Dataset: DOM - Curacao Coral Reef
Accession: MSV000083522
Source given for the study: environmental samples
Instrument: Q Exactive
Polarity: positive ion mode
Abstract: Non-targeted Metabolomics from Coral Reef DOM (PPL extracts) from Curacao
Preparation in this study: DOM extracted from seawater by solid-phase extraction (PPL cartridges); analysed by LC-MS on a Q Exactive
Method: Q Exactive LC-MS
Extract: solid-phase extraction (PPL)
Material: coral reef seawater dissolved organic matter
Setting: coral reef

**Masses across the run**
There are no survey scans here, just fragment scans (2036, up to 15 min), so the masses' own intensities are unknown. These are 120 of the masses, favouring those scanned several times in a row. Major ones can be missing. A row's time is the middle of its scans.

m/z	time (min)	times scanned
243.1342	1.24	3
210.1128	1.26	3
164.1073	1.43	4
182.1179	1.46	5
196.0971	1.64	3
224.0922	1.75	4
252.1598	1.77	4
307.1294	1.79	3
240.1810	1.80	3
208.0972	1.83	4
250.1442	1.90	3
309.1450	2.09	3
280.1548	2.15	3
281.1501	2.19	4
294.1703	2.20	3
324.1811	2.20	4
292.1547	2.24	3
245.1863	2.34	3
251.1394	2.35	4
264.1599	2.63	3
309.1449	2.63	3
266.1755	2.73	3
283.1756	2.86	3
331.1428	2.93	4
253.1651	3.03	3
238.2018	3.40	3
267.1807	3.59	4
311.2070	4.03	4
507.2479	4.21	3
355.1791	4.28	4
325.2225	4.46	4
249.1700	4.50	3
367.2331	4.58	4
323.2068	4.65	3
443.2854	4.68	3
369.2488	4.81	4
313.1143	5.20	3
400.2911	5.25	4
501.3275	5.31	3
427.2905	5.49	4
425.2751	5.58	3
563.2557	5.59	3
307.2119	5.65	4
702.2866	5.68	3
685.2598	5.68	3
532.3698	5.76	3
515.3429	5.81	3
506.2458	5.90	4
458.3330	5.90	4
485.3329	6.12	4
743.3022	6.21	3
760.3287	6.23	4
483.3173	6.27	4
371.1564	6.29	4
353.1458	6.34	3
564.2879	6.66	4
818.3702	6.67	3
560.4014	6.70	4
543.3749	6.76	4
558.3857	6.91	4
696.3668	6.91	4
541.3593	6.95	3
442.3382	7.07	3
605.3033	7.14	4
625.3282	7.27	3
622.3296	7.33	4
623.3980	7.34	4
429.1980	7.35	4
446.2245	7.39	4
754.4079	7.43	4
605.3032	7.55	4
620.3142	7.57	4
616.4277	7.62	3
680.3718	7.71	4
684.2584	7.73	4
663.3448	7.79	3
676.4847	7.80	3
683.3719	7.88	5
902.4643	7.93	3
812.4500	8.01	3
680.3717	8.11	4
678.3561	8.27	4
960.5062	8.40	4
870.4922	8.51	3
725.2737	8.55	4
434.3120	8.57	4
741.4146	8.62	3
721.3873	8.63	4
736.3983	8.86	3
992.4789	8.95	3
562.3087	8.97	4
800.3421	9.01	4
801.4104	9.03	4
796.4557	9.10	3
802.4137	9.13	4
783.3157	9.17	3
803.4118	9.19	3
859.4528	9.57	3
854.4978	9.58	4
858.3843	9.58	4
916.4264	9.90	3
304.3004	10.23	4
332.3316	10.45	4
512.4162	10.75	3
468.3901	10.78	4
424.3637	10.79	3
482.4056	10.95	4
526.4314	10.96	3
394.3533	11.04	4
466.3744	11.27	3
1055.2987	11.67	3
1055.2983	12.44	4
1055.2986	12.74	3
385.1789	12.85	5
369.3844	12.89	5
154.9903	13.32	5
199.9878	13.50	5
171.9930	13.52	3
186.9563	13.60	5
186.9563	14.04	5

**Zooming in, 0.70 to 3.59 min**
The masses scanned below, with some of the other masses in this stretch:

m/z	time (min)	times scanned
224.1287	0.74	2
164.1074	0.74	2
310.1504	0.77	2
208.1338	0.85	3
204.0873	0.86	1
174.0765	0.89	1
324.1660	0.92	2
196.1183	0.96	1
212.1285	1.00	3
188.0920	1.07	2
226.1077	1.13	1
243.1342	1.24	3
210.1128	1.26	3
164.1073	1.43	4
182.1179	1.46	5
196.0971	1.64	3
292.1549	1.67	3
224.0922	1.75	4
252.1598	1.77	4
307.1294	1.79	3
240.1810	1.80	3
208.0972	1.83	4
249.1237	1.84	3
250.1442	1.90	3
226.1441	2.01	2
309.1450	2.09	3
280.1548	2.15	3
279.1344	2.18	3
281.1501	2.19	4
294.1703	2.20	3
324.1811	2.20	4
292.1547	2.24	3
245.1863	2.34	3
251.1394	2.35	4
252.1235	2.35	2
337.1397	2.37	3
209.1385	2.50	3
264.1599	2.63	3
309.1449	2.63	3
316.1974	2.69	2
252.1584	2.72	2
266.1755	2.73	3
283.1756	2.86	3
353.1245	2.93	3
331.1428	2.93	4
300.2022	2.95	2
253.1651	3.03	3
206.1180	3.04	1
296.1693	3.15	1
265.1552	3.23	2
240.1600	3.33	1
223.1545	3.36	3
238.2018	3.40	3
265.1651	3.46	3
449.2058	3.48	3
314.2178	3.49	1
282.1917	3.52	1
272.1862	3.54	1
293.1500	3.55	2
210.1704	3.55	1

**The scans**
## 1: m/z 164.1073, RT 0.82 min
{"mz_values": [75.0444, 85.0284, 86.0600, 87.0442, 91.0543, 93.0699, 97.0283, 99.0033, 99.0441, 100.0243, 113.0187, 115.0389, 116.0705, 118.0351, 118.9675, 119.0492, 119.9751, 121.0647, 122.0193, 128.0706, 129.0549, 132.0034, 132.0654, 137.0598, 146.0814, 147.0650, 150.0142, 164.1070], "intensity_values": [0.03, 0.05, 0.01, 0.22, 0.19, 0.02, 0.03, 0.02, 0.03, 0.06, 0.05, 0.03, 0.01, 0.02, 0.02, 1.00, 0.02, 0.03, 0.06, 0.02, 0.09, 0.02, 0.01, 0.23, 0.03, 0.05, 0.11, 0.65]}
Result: Ion formula C10H14NO+; adduct and structure open. May be an in-source fragment.
Peaks:
  164.1070 C10H14NO+ precursor
  119.0492 C8H7O+ loss of C2H7N
  91.0543 C7H7+ loss of C3H7NO

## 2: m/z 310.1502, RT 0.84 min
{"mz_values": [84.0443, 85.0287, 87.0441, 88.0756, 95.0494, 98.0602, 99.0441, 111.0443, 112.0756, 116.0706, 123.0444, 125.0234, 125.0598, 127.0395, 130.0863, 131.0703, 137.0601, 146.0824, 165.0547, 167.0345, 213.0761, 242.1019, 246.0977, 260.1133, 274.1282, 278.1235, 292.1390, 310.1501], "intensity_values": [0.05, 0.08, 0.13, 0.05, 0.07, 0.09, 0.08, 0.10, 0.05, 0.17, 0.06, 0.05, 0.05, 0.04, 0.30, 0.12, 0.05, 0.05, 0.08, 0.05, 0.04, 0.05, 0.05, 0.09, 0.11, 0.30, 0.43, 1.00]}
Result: Ion formula C12H24NO8+; adduct and structure open. Likely class: Organooxygen compounds.
Peaks:
  310.1501 C12H24NO8+ precursor
  292.1390 C12H22NO7+ loss of H2O
  278.1235 C11H20NO7+ loss of CH4O
  274.1282 C12H20NO6+ loss of 2 H2O
  260.1133 C11H18NO6+
  246.0977 C10H16NO6+
  242.1019 C11H16NO5+
  213.0761 C10H13O5+
  167.0345 C8H7O4+
  165.0547 C9H9O3+
  137.0601 C8H9O2+
  131.0703 C6H11O3+
  130.0863 C6H12NO2+
  127.0395 C6H7O3+
  125.0598 C7H9O2+
  125.0234 C6H5O3+
  123.0444 C7H7O2+
  116.0706 C5H10NO2+
  112.0756 C6H10NO+
  111.0443 C6H7O2+
  99.0441 C5H7O2+
  98.0602 C5H8NO+
  95.0494 C6H7O+
  88.0756 C4H10NO+
  87.0441 C4H7O2+
  85.0287 C4H5O2+
  84.0443 C4H6NO+

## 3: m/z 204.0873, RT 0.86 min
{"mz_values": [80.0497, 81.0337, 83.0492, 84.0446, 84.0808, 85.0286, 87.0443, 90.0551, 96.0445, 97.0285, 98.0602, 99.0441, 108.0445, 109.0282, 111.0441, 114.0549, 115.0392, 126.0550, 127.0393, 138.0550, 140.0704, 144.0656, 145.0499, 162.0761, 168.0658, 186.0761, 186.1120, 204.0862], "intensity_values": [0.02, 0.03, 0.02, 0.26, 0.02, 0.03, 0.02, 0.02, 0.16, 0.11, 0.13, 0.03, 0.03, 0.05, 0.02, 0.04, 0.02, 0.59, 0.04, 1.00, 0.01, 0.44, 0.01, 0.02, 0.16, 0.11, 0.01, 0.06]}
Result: Ion formula C8H14NO5+; adduct and structure open. Likely class: Organooxygen compounds. May be an in-source fragment.
Peaks:
  204.0862 C8H14NO5+ precursor
  186.0761 C8H12NO4+ loss of H2O
  168.0658 C8H10NO3+ loss of 2 H2O
  144.0656 C6H10NO3+ loss of C2H4O2
  138.0550 C7H8NO2+
  126.0550 C6H8NO2+ loss of C2H6O3
  114.0549 C5H8NO2+ loss of C3H6O3
  109.0282 C6H5O2+
  98.0602 C5H8NO+
  97.0285 C5H5O2+
  96.0445 C5H6NO+
  84.0446 C4H6NO+

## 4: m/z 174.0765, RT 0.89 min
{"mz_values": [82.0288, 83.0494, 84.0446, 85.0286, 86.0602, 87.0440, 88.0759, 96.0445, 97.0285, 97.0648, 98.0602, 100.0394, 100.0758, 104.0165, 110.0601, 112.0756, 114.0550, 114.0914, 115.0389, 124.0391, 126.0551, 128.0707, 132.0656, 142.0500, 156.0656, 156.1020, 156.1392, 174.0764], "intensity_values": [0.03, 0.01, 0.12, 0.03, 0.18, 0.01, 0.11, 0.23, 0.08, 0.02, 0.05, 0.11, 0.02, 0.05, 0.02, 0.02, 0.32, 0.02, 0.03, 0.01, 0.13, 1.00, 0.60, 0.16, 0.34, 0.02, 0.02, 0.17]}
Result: Likely formula C7H11NO4 ([M+H]+, ion C7H12NO4+).
Peaks:
  174.0764 C7H12NO4+ precursor
  156.0656 C7H10NO3+ loss of H2O
  142.0500 C6H8NO3+ loss of CH4O
  132.0656 C5H10NO3+ loss of C2H2O
  128.0707 C6H10NO2+ loss of CH2O2
  126.0551 C6H8NO2+ loss of CH4O2
  114.0550 C5H8NO2+ loss of C2H4O2
  100.0394 C4H6NO2+ loss of C3H6O2
  98.0602 C5H8NO+ loss of C2H4O3
  97.0285 C5H5O2+ loss of C2H7NO2
  96.0445 C5H6NO+ loss of C2H6O3
  88.0759 C4H10NO+ loss of C3H2O3
  86.0602 C4H8NO+ loss of C3H4O3
  84.0446 C4H6NO+ loss of C3H6O3

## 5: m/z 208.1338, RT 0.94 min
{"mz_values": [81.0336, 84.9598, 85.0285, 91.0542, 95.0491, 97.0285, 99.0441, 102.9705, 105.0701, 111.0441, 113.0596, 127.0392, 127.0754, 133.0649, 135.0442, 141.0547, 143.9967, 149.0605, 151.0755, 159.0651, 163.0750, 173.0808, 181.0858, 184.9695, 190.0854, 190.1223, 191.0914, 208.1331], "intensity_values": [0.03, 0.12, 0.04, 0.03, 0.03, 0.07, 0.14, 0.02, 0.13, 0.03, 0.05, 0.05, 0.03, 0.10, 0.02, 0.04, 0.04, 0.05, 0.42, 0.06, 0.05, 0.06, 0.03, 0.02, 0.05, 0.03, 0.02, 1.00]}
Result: Ion formula C12H18NO2+; adduct and structure open.
Peaks:
  208.1331 C12H18NO2+ precursor
  190.1223 C12H16NO+ loss of H2O
  163.0750 C10H11O2+ loss of C2H7N
  151.0755 C9H11O2+ loss of C3H7N
  149.0605 C9H9O2+ loss of C3H9N
  135.0442 C8H7O2+ loss of C4H11N
  133.0649 C9H9O+ loss of C3H9NO
  127.0754 C7H11O2+ loss of C5H7N
  113.0596 C6H9O2+ loss of C6H9N
  111.0441 C6H7O2+ loss of C6H11N
  105.0701 C8H9+
  99.0441 C5H7O2+
  97.0285 C5H5O2+
  95.0491 C6H7O+
  91.0542 C7H7+
  85.0285 C4H5O2+
  81.0336 C5H5O+

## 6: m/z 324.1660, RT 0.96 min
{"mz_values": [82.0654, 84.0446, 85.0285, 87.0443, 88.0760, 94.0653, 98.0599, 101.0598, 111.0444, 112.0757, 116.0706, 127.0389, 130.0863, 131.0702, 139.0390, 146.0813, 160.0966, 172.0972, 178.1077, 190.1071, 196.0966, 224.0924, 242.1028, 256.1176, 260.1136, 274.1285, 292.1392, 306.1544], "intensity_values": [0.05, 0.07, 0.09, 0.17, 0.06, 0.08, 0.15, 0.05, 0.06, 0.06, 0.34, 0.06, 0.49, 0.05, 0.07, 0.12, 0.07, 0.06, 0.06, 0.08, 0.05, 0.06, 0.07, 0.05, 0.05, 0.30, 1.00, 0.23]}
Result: Ion formula C13H26NO8+; adduct and structure open.
Peaks:
  306.1544 C13H24NO7+ loss of H2O
  292.1392 C12H22NO7+ loss of CH4O
  274.1285 C12H20NO6+
  260.1136 C11H18NO6+
  256.1176 C12H18NO5+
  242.1028 C11H16NO5+
  224.0924 C11H14NO4+
  196.0966 C10H14NO3+
  190.1071 C8H16NO4+
  178.1077 C7H16NO4+
  172.0972 C8H14NO3+
  160.0966 C7H14NO3+
  146.0813 C6H12NO3+
  139.0390 C7H7O3+
  131.0702 C6H11O3+
  130.0863 C6H12NO2+
  127.0389 C6H7O3+
  116.0706 C5H10NO2+
  112.0757 C6H10NO+
  111.0444 C6H7O2+
  101.0598 C5H9O2+
  98.0599 C5H8NO+
  94.0653 C6H8N+
  88.0760 C4H10NO+
  87.0443 C4H7O2+
  85.0285 C4H5O2+
  84.0446 C4H6NO+
  82.0654 C5H8N+

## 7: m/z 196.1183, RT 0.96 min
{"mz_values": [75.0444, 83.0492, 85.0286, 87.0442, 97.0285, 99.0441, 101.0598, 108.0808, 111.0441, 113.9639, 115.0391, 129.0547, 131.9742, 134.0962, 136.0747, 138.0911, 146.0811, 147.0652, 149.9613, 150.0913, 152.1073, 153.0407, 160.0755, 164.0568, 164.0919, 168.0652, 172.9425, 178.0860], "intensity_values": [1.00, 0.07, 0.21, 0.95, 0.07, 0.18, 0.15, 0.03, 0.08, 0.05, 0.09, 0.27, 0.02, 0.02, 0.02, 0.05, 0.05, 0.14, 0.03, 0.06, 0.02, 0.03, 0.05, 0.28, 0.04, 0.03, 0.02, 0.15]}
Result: Likely formula C7H14O5 ([M+NH4]+, ion C7H18NO5+). Likely class: Organooxygen compounds.
Peaks:
  147.0652 C6H11O4+
  129.0547 C6H9O3+
  115.0391 C5H7O3+
  111.0441 C6H7O2+
  101.0598 C5H9O2+
  99.0441 C5H7O2+
  97.0285 C5H5O2+
  87.0442 C4H7O2+
  85.0286 C4H5O2+
  83.0492 C5H7O+
  75.0444 C3H7O2+
Chance of each structure for C7H14O5 [M+NH4]+:
  2-(dimethoxymethyl)oxolane-3,4-diol, COC(OC)C1OCC(O)C1O (0.04)
  5-(hydroxymethyl)-2,4-dimethoxyoxolan-3-ol, COC1OC(CO)C(OC)C1O (0.03)
  2-(hydroxymethyl)-4,5-dimethoxyoxolan-3-ol, COC1OC(CO)C(O)C1OC (0.03)
  something else (0.90)

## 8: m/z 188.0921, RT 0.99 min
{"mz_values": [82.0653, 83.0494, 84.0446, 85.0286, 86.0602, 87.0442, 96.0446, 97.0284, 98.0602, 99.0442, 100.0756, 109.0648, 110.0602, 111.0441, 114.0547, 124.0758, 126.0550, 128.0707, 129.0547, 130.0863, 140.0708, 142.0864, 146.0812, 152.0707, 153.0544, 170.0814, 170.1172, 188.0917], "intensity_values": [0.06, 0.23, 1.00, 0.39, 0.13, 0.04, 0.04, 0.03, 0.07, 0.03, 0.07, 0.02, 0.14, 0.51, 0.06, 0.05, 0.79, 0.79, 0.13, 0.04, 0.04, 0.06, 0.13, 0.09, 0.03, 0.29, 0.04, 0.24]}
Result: Ion formula C8H14NO4+; adduct and structure open. Likely class: Organooxygen compounds.
Peaks:
  188.0917 C8H14NO4+ precursor
  170.0814 C8H12NO3+ loss of H2O
  152.0707 C8H10NO2+ loss of 2 H2O
  146.0812 C6H12NO3+ loss of C2H2O
  142.0864 C7H12NO2+ loss of CH2O2
  129.0547 C6H9O3+ loss of C2H5NO
  128.0707 C6H10NO2+ loss of C2H4O2
  126.0550 C6H8NO2+ loss of C2H6O2
  124.0758 C7H10NO+ loss of CH2O2 + H2O
  114.0547 C5H8NO2+ loss of C3H6O2
  111.0441 C6H7O2+ loss of C2H7NO2
  110.0602 C6H8NO+ loss of C2H6O3
  100.0756 C5H10NO+ loss of C3H4O3
  98.0602 C5H8NO+ loss of C3H6O3
  86.0602 C4H8NO+
  85.0286 C4H5O2+
  84.0446 C4H6NO+
  83.0494 C5H7O+
  82.0653 C5H8N+

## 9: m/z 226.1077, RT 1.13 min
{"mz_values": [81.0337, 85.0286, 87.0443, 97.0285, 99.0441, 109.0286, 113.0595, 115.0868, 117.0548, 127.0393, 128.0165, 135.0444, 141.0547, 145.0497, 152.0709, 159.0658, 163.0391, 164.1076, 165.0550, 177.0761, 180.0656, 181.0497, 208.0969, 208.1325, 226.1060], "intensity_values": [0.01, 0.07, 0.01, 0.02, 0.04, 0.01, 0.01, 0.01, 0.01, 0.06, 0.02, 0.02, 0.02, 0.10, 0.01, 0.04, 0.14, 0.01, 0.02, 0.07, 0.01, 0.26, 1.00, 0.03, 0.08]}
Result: Likely formula C11H15NO4 ([M+H]+, ion C11H16NO4+).
Peaks:
  226.1060 C11H16NO4+ precursor
  208.0969 C11H14NO3+ loss of H2O
  181.0497 C9H9O4+ loss of C2H7N
  163.0391 C9H7O3+
  145.0497 C6H9O4+ loss of C5H7N
  127.0393 C6H7O3+ loss of C5H9NO
  85.0286 C4H5O2+

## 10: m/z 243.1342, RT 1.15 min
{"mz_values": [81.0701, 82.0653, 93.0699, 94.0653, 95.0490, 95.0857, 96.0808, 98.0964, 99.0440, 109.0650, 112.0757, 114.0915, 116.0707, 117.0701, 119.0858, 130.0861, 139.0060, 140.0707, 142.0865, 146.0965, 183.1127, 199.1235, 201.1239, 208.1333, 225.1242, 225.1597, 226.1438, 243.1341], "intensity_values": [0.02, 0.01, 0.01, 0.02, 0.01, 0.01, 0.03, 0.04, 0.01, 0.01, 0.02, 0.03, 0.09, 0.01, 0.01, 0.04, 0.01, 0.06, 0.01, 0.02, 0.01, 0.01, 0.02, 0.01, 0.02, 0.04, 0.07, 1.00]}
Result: Ion formula C11H19N2O4+; adduct and structure open.
Peaks:
  243.1341 C11H19N2O4+ precursor
  225.1242 C11H17N2O3+ loss of H2O
  201.1239 C9H17N2O3+ loss of C2H2O
  183.1127 C9H15N2O2+ loss of C2H4O2
  146.0965 C10H12N+
  142.0865 C7H12NO2+
  140.0707 C7H10NO2+
  130.0861 C6H12NO2+
  119.0858 C9H11+
  117.0701 C9H9+
  116.0707 C5H10NO2+
  114.0915 C6H12NO+
  112.0757 C6H10NO+
  109.0650 C7H9O+
  99.0440 C5H7O2+
  98.0964 C6H12N+
  96.0808 C6H10N+
  95.0857 C7H11+
  95.0490 C6H7O+
  94.0653 C6H8N+
  93.0699 C7H9+
  82.0653 C5H8N+
  81.0701 C6H9+

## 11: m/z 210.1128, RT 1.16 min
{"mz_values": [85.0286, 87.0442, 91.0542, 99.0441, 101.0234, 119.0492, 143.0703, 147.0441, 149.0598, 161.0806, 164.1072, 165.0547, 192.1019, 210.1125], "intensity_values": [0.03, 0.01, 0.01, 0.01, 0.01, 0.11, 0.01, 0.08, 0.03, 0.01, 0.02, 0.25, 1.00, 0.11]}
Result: Likely formula C11H15NO3 ([M+H]+, ion C11H16NO3+).
Peaks:
  210.1125 C11H16NO3+ precursor
  192.1019 C11H14NO2+ loss of H2O
  165.0547 C9H9O3+ loss of C2H7N
  147.0441 C9H7O2+
  119.0492 C8H7O+ loss of C3H9NO2

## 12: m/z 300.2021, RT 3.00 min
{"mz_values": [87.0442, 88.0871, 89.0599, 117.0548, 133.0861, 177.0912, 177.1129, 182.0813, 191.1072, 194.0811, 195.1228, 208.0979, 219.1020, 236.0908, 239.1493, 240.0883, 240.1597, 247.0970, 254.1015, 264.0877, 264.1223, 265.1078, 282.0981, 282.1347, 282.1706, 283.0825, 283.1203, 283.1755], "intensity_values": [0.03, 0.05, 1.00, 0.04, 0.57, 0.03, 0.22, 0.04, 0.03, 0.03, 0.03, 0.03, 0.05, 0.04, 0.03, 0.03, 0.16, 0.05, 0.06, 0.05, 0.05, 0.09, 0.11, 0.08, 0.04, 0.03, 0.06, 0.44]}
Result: Tentative composition C12H30NO7+. This ion alone may not settle the call.
Peaks:
  283.1755 C12H27O7+ loss of NH3
  133.0861 C6H13O3+
  89.0599 C4H9O2+

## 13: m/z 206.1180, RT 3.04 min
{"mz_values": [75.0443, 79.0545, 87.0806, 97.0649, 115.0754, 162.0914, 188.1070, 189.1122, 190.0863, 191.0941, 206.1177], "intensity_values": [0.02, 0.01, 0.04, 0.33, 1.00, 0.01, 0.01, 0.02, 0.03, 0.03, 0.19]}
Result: Ion formula C12H16NO2+; adduct and structure open.
Peaks:
  206.1177 C12H16NO2+ precursor
  115.0754 C6H11O2+ loss of C6H5N
  97.0649 C6H9O+

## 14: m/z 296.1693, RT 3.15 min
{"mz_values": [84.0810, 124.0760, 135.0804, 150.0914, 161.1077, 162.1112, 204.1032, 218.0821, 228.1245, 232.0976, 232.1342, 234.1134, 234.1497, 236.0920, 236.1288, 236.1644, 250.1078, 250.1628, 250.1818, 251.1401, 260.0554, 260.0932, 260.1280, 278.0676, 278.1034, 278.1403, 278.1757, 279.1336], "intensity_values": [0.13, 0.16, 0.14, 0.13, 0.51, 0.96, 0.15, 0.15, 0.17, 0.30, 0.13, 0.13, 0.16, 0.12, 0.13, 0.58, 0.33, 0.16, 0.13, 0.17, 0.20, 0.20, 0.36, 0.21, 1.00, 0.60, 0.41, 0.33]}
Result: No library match. Formula: undetermined. Precursor loses CH2O2 to 250.1628. Low-mass fragments fit 150.0914 C9H12NO+, 135.0804 C9H11O+, 124.0760 C7H10NO+, 84.0810 C5H10N+.

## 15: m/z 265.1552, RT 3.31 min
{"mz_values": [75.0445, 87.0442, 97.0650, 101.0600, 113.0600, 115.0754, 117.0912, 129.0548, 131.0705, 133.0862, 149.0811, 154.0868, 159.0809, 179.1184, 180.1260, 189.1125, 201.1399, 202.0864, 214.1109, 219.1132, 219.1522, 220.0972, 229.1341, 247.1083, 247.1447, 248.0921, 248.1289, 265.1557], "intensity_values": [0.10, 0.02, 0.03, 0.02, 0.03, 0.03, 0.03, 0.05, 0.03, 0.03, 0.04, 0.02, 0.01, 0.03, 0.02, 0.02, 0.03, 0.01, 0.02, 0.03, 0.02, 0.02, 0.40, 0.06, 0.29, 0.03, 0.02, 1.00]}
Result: Ion formula C14H21N2O3+; adduct and structure open.
Peaks:
  265.1557 C14H21N2O3+ precursor
  247.1447 C14H19N2O2+ loss of H2O
  229.1341 C14H17N2O+ loss of 2 H2O
  220.0972 C12H14NO3+ loss of C2H7N
  219.1132 C12H15N2O2+ loss of C2H6O
  179.1184 C10H15N2O+ loss of C4H6O2
  131.0705 C6H11O3+
  129.0548 C6H9O3+
  117.0912 C6H13O2+
  115.0754 C6H11O2+
  113.0600 C6H9O2+
  101.0600 C5H9O2+
  97.0650 C6H9O+
  87.0442 C4H7O2+
  75.0445 C3H7O2+

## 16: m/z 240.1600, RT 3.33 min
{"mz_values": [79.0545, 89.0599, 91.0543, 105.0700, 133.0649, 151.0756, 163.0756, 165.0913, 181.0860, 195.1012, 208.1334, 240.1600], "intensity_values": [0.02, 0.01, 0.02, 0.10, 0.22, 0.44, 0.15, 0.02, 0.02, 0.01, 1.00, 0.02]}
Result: Likely formula C13H21NO3 ([M+H]+, ion C13H22NO3+).
Peaks:
  240.1600 C13H22NO3+ precursor
  208.1334 C12H18NO2+ loss of CH4O
  163.0756 C10H11O2+
  151.0756 C9H11O2+ loss of C4H11NO
  105.0700 C8H9+

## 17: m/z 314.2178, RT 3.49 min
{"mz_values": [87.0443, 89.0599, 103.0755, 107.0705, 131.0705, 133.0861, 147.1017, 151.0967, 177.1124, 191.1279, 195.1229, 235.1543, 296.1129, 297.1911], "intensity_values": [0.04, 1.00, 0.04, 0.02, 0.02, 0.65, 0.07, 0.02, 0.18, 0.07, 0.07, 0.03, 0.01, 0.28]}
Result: Likely formula C13H28O7 ([M+NH4]+, ion C13H32NO7+). Likely class: Organooxygen compounds.
Peaks:
  297.1911 C13H29O7+ loss of NH3
  195.1229 C8H19O5+
  147.1017 C7H15O3+
  133.0861 C6H13O3+
  89.0599 C4H9O2+
  87.0443 C4H7O2+

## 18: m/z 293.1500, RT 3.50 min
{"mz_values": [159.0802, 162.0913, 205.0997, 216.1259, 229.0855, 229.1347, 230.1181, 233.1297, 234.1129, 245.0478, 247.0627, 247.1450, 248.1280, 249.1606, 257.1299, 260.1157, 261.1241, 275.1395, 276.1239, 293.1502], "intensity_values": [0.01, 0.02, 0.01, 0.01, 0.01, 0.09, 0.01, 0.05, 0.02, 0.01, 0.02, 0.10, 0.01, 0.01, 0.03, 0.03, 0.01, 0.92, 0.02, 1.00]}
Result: Tentatively Epiderstatin, CC1CC(C)C(O)=NC1=CC(=O)CC1CC(=O)N=C(O)C1 (C15H20N2O4, [M+H]+).
Peaks:
  293.1502 C15H21N2O4+ precursor
  275.1395 C15H19N2O3+ loss of H2O
  247.1450 C14H19N2O2+ loss of CH2O2
  229.1347 C14H17N2O+ loss of CH2O2 + H2O
Chance of each structure for C15H20N2O4 [M+H]+:
  Epiderstatin, CC1CC(C)C(O)=NC1=CC(=O)CC1CC(=O)N=C(O)C1 (0.53)
  CC1(C)CC(=N)C(=C(O)CC2CC(=O)NC(=O)C2)C(=O)C1 (0.03)
  something else (0.44)

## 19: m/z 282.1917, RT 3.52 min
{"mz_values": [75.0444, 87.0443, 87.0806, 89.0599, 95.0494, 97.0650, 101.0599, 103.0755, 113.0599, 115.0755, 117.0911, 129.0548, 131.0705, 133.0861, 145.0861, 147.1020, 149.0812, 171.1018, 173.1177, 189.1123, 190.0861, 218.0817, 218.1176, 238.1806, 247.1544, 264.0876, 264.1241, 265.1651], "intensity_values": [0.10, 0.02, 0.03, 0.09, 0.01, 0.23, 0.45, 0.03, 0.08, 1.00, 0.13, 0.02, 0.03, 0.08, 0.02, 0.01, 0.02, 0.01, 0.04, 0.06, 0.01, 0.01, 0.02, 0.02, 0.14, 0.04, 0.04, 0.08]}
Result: Likely formula C12H24O6 ([M+NH4]+, ion C12H28NO6+).
Peaks:
  265.1651 C12H25O6+ loss of NH3
  247.1544 C12H23O5+ loss of H2O + NH3
  189.1123 C9H17O4+
  133.0861 C6H13O3+
  117.0911 C6H13O2+
  115.0755 C6H11O2+
  113.0599 C6H9O2+
  101.0599 C5H9O2+
  97.0650 C6H9O+
  89.0599 C4H9O2+
  75.0444 C3H7O2+

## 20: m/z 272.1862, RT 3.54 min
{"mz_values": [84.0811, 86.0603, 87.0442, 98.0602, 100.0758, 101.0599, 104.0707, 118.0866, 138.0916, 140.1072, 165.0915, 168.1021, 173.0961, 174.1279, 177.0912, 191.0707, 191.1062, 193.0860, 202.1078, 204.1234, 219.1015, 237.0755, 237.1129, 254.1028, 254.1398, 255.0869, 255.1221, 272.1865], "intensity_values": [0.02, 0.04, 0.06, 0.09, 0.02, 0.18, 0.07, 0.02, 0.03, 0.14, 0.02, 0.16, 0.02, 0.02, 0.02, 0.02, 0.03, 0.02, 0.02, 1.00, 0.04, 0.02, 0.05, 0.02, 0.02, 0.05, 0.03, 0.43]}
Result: Ion formula C14H26NO4+; adduct and structure open.
Peaks:
  272.1865 C14H26NO4+ precursor
  204.1234 C9H18NO4+ loss of C5H8
  168.1021 C9H14NO2+
  140.1072 C8H14NO+
  104.0707 C4H10NO2+
  101.0599 C5H9O2+
  98.0602 C5H8NO+
  87.0442 C4H7O2+
  86.0603 C4H8NO+

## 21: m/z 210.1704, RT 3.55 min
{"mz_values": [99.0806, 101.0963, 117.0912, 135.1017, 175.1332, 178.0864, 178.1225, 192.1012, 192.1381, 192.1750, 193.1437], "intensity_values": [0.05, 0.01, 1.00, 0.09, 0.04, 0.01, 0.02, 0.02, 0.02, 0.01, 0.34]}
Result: Likely formula C9H20O4 ([M+NH4]+, ion C9H24NO4+). Likely class: Organooxygen compounds.
Peaks:
  193.1437 C9H21O4+ loss of NH3
  135.1017 C6H15O3+ loss of C3H9NO
  117.0912 C6H13O2+
  99.0806 C6H11O+
Chance of each structure for C9H20O4 [M+NH4]+:
  1-[2-(2-hydroxypropoxy)propoxy]propan-2-ol, CC(O)COCC(C)OCC(C)O (0.12)
  3-[3-(3-hydroxypropoxy)propoxy]propan-1-ol, OCCCOCCCOCCCO (0.08)
  something else (0.80)

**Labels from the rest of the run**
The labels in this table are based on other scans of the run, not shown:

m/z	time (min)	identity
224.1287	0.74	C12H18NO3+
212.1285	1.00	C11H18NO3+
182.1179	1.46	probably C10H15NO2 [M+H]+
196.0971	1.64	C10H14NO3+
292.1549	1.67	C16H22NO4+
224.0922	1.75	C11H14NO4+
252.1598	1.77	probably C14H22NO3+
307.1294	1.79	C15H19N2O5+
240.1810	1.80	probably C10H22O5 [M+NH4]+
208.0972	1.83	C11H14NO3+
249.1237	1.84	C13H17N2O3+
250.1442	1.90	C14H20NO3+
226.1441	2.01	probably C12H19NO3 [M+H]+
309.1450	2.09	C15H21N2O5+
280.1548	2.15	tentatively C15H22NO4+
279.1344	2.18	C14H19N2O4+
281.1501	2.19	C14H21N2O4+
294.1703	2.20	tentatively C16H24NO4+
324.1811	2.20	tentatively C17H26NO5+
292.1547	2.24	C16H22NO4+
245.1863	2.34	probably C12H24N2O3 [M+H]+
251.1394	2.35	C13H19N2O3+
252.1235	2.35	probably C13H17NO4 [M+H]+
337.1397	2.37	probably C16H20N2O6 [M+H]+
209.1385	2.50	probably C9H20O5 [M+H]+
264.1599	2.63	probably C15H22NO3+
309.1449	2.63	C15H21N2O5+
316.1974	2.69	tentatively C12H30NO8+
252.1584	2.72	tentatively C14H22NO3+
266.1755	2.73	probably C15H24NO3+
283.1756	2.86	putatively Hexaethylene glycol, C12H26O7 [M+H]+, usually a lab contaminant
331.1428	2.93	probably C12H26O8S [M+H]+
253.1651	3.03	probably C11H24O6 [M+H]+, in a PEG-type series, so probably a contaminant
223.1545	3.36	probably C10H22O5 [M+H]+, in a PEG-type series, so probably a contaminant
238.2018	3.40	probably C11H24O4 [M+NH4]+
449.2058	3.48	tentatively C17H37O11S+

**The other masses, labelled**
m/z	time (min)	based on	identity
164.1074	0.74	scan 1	probably C10H14NO+
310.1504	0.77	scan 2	C12H24NO8+
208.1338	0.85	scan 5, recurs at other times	C12H18NO2+ (perhaps background, or a peak's tail)
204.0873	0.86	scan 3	C8H14NO5+
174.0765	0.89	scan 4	probably C7H11NO4 [M+H]+
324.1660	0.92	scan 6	C13H26NO8+
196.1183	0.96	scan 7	probably C7H14O5 [M+NH4]+
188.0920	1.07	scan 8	C8H14NO4+
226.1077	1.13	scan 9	probably C11H15NO4 [M+H]+
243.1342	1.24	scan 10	C11H19N2O4+
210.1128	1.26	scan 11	probably C11H15NO3 [M+H]+
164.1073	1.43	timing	probably [M+H-H2O]+ of the molecule that gives 182.1179 (C10H15NO2)
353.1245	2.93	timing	probably [M+Na]+ of the molecule that gives 331.1428 (C12H26O8S)
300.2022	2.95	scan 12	tentatively C12H30NO7+, in a PEG-type series, so probably a contaminant
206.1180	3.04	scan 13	C12H16NO2+
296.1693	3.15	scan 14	no label
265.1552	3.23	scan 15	C14H21N2O3+
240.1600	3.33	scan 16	probably C13H21NO3 [M+H]+
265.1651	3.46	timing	probably [M+H]+ of the molecule that gives 282.1917 (C12H24O6)
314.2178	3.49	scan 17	probably C13H28O7 [M+NH4]+, in a PEG-type series, so probably a contaminant
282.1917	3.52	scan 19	probably C12H24O6 [M+NH4]+
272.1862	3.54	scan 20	C14H26NO4+
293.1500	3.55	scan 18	tentatively Epiderstatin, C15H20N2O4 [M+H]+
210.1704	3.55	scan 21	probably C9H20O4 [M+NH4]+, in a PEG-type series, so probably a contaminant

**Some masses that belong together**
- At 1.46 min, 2 masses probably come from one molecule, C10H15NO2: 182.1179 [M+H]+ and 164.1073 [M+H-H2O]+.
- At 2.93 min, 2 masses probably come from one molecule, C12H26O8S: 331.1428 [M+H]+ and 353.1245 [M+Na]+.
- At 3.52 min, 2 masses probably come from one molecule, C12H24O6: 282.1917 [M+NH4]+ and 265.1651 [M+H]+.